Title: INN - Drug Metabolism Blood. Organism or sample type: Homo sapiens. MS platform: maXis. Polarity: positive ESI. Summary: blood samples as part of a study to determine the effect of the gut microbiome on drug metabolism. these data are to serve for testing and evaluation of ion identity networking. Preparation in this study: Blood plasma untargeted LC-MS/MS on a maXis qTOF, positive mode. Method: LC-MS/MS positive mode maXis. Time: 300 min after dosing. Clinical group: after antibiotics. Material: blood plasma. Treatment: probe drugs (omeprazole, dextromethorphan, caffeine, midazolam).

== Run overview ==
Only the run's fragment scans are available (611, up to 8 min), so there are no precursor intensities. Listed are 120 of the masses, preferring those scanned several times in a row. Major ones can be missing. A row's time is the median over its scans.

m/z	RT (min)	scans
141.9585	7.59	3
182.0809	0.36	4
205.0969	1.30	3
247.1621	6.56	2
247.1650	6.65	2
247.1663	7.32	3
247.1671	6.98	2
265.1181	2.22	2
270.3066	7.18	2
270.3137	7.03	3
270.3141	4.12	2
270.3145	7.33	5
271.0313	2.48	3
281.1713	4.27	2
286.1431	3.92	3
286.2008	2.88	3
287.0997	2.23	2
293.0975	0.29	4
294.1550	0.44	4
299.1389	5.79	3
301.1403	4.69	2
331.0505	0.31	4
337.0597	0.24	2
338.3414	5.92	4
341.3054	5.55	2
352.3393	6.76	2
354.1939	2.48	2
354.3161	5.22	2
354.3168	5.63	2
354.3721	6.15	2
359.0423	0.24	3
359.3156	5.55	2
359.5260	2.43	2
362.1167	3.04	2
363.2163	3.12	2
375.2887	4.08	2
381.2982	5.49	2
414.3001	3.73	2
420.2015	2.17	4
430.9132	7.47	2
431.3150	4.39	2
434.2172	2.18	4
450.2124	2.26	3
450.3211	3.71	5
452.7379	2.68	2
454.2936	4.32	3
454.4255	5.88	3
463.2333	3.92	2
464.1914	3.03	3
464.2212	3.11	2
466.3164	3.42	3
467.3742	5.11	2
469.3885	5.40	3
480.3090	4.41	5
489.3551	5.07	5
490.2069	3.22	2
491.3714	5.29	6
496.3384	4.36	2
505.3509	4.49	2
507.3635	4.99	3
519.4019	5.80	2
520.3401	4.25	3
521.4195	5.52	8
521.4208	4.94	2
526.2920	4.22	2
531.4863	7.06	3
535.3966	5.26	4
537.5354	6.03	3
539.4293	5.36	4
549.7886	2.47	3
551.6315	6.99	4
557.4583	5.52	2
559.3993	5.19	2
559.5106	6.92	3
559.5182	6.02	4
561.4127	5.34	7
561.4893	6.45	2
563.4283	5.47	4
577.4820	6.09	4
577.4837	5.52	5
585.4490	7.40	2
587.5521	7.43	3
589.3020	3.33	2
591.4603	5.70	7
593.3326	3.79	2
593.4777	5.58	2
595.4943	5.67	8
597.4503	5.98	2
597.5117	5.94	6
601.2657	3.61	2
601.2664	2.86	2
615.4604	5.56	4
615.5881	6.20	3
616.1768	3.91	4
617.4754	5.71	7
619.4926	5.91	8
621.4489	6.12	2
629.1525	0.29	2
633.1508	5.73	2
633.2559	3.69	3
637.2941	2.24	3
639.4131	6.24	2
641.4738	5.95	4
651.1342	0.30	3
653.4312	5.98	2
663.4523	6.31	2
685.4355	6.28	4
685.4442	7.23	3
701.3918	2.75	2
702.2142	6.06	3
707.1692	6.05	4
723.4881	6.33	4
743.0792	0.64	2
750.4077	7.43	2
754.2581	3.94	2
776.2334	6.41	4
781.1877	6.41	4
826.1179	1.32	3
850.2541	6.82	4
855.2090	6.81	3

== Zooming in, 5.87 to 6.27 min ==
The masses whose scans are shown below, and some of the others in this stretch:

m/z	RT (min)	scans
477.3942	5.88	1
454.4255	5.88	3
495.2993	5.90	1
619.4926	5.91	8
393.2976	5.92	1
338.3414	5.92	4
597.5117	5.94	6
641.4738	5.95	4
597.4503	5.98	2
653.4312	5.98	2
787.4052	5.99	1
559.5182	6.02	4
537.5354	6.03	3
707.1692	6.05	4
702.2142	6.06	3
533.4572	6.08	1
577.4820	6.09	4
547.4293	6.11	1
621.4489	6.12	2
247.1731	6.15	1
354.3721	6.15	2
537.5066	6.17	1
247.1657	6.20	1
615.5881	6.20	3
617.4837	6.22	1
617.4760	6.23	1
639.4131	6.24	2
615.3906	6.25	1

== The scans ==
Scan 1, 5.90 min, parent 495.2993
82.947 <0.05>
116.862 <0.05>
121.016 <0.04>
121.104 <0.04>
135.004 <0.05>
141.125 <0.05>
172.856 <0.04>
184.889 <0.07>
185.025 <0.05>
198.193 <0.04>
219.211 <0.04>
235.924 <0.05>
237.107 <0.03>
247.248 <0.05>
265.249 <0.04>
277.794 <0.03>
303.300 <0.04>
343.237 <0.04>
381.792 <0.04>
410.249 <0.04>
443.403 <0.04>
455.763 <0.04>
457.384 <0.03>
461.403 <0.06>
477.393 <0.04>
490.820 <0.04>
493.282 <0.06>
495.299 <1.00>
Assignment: Ion formula C29H45NaO3P+; adduct and structure open. This ion alone may not settle the call.

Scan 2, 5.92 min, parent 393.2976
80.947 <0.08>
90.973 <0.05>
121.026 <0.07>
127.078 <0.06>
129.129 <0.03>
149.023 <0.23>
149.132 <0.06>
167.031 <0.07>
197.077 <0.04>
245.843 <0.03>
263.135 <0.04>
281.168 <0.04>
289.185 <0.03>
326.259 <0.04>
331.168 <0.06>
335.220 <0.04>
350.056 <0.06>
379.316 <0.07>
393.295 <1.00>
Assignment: Best ion formula, uncertain: C22H42NaO4+. A better scan would help confirm this.

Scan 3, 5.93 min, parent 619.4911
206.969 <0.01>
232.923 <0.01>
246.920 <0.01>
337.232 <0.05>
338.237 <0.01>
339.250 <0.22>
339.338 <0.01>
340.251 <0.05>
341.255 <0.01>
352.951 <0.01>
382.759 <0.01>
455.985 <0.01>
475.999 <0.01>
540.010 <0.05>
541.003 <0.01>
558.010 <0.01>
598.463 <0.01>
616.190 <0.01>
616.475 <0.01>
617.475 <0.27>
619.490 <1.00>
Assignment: Best ion formula, uncertain: C36H68NaO6+. This ion alone may not settle the call.

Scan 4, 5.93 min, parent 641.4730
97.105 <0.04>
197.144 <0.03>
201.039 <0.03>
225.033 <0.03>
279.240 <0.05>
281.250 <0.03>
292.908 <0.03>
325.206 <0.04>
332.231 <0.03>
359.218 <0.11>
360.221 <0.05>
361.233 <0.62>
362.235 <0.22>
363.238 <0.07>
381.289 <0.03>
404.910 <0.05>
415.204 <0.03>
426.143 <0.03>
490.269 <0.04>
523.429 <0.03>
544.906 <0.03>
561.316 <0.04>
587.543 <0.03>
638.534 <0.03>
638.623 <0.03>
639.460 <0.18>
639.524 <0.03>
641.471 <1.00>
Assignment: Best ion formula, uncertain: C40H65O6+. A better scan would help confirm this. Estimated probability 0.68.
Peak assignments: 641.471: C40H65O6+ precursor; 523.429: C39H55+; 361.233: C22H33O4+; 359.218: C22H31O4+; 281.250: C18H33O2+; 201.039: C8H9O6+

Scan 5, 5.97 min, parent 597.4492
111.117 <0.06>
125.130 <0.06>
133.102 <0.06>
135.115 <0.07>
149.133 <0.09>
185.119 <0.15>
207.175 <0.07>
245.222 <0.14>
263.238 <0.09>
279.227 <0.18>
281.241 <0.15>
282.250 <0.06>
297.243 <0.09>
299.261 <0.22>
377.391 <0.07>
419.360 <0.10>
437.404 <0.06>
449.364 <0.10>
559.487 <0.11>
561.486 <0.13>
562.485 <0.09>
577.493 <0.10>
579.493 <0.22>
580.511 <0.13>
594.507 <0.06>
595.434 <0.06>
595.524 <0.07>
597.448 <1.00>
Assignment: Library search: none. No formula scored well. Low-mass fragments fit 149.133 C11H17+, 111.117 C8H15+.

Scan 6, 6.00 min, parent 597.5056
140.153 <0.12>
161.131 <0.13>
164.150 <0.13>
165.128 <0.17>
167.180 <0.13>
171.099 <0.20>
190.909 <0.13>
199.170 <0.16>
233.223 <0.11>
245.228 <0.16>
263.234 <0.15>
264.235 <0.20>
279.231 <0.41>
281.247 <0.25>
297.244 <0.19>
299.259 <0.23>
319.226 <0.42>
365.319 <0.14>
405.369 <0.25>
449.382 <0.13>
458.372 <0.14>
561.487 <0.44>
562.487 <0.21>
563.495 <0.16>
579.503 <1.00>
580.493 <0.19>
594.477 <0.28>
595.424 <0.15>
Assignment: Best ion formula, uncertain: C36H69O6+. A better scan would help confirm this. Estimated probability 0.77.
Peak assignments: 579.503: C36H67O5+ loss of H2O; 561.487: C36H65O4+ loss of 2 H2O; 449.382: C25H53O6+; 405.369: C27H49O2+; 319.226: C20H31O3+; 299.259: C18H35O3+; 297.244: C18H33O3+; 281.247: C18H33O2+; 279.231: C18H31O2+; 245.228: C18H29+; 199.170: C12H23O2+; 167.180: C12H23+; 165.128: C11H17O+; 161.131: C12H17+

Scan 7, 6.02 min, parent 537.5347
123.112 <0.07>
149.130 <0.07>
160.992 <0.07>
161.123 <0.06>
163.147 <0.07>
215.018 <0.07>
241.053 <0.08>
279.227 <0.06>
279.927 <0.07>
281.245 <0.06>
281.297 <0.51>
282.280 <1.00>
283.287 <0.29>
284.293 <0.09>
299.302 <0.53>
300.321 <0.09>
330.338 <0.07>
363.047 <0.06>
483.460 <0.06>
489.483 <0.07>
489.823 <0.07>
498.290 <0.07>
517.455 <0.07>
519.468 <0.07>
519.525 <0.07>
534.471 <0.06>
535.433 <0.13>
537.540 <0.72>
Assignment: Best ion formula, uncertain: C34H69N2O2+. Estimated probability 0.53.
Peak assignments: 537.540: C34H69N2O2+ precursor; 519.525: C34H67N2O+ loss of H2O; 489.483: C32H61N2O+; 330.338: C20H44NO2+; 282.280: C18H36NO+; 281.297: C18H37N2+; 281.245: C18H33O2+; 163.147: C12H19+
Ranked candidates for C34H68N2O2 [M+H]+: N-[2-(hexadecanoylamino)ethyl]hexadecanamide, CCCCCCCCCCCCCCCC(=O)NCCNC(=O)CCCCCCCCCCCCCCC (0.35); something else (0.65)

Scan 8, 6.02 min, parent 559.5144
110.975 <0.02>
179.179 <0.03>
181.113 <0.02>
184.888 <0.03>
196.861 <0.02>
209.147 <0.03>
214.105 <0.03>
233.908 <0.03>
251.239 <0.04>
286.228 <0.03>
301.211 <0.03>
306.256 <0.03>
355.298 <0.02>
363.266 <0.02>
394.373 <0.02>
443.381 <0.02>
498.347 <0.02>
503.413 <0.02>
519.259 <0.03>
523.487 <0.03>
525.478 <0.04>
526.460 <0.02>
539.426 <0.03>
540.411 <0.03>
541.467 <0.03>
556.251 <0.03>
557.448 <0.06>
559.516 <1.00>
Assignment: Ion formula C34H68N2NaO2+; adduct and structure open. This ion alone may not settle the call.

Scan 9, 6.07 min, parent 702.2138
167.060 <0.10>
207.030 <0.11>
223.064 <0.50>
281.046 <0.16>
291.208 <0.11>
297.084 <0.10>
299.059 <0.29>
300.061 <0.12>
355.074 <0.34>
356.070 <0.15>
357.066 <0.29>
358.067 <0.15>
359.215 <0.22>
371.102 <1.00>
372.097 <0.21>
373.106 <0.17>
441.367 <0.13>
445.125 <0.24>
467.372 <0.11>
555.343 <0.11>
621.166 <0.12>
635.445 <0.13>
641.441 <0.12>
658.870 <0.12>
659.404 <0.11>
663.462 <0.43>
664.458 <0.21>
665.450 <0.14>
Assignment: Reads as siloxane background ion. A better scan would help confirm this. Estimated probability 0.93.

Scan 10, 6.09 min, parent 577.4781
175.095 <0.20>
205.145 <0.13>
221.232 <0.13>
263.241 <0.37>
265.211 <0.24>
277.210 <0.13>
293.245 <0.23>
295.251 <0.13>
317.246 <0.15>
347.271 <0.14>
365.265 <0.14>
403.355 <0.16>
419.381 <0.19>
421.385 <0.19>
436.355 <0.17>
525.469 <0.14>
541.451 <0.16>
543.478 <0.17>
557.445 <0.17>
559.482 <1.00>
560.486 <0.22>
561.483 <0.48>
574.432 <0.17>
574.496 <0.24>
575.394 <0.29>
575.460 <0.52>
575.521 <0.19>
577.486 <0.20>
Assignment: Best ion formula, uncertain: C36H65O5+. A better scan would help confirm this. Much of the strong signal is not assigned to this ion.

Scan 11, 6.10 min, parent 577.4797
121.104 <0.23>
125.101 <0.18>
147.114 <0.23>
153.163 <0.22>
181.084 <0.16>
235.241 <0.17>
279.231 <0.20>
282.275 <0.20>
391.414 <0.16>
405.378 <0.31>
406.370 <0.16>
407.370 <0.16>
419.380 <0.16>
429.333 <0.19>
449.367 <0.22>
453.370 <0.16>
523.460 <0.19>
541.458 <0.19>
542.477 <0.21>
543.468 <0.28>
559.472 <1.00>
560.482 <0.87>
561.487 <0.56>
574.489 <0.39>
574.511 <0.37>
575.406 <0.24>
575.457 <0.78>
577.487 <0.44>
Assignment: Best ion formula, uncertain: C36H65O5+. Much of the strong signal is not assigned to this ion.

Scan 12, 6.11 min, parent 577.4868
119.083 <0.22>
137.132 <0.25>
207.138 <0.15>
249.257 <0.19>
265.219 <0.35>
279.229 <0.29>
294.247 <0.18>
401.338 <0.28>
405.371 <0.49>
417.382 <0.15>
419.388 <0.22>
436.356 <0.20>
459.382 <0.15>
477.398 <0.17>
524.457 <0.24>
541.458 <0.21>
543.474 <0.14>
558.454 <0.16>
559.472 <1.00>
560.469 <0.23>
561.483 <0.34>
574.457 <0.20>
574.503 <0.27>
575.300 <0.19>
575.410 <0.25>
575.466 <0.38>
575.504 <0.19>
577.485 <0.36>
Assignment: Best ion formula, uncertain: C36H65O5+. A better scan would help confirm this. Estimated probability 0.74.
Peak assignments: 577.485: C36H65O5+ precursor; 559.472: C36H63O4+ loss of H2O; 541.458: C36H61O3+ loss of 2 H2O; 477.398: C30H53O4+; 459.382: C30H51O3+; 419.388: C28H51O2+; 405.371: C27H49O2+; 401.338: C27H45O2+; 279.229: C18H31O2+; 265.219: C17H29O2+; 249.257: C18H33+; 207.138: C13H19O2+; 137.132: C10H17+

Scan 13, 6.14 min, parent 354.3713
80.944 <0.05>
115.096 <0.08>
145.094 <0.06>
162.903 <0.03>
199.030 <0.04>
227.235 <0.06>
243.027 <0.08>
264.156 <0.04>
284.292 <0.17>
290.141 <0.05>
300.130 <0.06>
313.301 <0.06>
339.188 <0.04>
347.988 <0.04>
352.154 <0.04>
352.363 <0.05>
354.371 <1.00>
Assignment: Best ion formula, uncertain: C23H48NO+. A better scan would help confirm this.

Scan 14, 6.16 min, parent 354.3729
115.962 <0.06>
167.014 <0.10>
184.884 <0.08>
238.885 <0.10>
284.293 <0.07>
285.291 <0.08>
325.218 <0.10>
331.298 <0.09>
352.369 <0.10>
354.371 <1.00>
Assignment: Best ion formula, uncertain: C23H48NO+. A better scan would help confirm this.

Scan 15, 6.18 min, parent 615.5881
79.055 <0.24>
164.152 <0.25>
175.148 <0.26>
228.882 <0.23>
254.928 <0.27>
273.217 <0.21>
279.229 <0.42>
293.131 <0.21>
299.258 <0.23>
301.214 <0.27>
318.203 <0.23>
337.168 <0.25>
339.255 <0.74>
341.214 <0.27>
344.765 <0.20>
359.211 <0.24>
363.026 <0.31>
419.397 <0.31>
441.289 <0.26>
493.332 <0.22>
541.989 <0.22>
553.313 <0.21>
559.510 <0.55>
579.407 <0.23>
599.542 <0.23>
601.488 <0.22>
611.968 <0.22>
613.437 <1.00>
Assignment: Best ion formula, uncertain: C38H76N2NaO2+. This ion alone may not settle the call. Much of the strong signal is not assigned to this ion.

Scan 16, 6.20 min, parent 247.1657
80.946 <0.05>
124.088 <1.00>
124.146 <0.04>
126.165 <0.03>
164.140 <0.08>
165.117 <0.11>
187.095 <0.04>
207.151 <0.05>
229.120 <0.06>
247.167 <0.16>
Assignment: Ion formula C12H19N6+; adduct and structure open. A better scan would help confirm this. Estimated probability 0.94.
Peak assignments: 247.167: C12H19N6+ precursor; 124.088: C6H10N3+

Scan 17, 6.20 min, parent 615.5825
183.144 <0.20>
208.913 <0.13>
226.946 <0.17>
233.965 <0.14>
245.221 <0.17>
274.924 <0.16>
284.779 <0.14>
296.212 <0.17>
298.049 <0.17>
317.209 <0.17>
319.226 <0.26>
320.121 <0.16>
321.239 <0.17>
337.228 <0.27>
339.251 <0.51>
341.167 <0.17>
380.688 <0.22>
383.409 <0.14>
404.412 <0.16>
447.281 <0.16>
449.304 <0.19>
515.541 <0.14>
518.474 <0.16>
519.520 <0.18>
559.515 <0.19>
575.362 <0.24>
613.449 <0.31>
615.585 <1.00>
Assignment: Best ion formula, uncertain: C38H76N2NaO2+. This ion alone may not settle the call.

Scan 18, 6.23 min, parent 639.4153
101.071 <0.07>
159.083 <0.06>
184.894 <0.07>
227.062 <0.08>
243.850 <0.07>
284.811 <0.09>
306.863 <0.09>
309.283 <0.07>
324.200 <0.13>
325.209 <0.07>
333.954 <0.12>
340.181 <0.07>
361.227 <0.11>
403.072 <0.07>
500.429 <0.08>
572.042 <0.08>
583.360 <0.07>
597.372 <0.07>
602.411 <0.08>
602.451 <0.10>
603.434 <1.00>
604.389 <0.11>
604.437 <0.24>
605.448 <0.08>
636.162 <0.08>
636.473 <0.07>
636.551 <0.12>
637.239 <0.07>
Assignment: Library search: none. No formula scored well. Losses from the precursor: HCl to 603.434. Low-mass fragments fit 101.071 C4H9N2O+.

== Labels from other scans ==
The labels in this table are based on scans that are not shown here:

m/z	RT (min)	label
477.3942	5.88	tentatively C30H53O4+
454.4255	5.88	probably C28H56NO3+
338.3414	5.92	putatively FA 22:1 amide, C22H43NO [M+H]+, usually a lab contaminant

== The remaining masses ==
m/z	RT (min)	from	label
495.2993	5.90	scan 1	probably C29H45NaO3P+
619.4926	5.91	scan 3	tentatively C36H68NaO6+
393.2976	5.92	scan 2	tentatively C22H42NaO4+
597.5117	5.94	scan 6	tentatively C36H69O6+
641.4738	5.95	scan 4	tentatively C40H65O6+
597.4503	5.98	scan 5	unknown
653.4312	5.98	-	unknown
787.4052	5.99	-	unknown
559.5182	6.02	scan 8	probably C34H68N2NaO2+
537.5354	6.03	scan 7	tentatively C34H69N2O2+
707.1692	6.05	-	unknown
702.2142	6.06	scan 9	probably a siloxane background ion
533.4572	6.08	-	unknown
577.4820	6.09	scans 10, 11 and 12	tentatively C36H65O5+ (the spectrum may be mixed)
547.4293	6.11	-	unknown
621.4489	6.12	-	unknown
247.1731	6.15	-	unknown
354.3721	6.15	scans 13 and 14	tentatively C23H48NO+
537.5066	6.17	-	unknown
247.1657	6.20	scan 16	probably C12H19N6+
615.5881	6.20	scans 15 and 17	tentatively C38H76N2NaO2+ (the spectrum may be mixed)
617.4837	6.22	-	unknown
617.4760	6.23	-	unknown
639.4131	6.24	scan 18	unknown
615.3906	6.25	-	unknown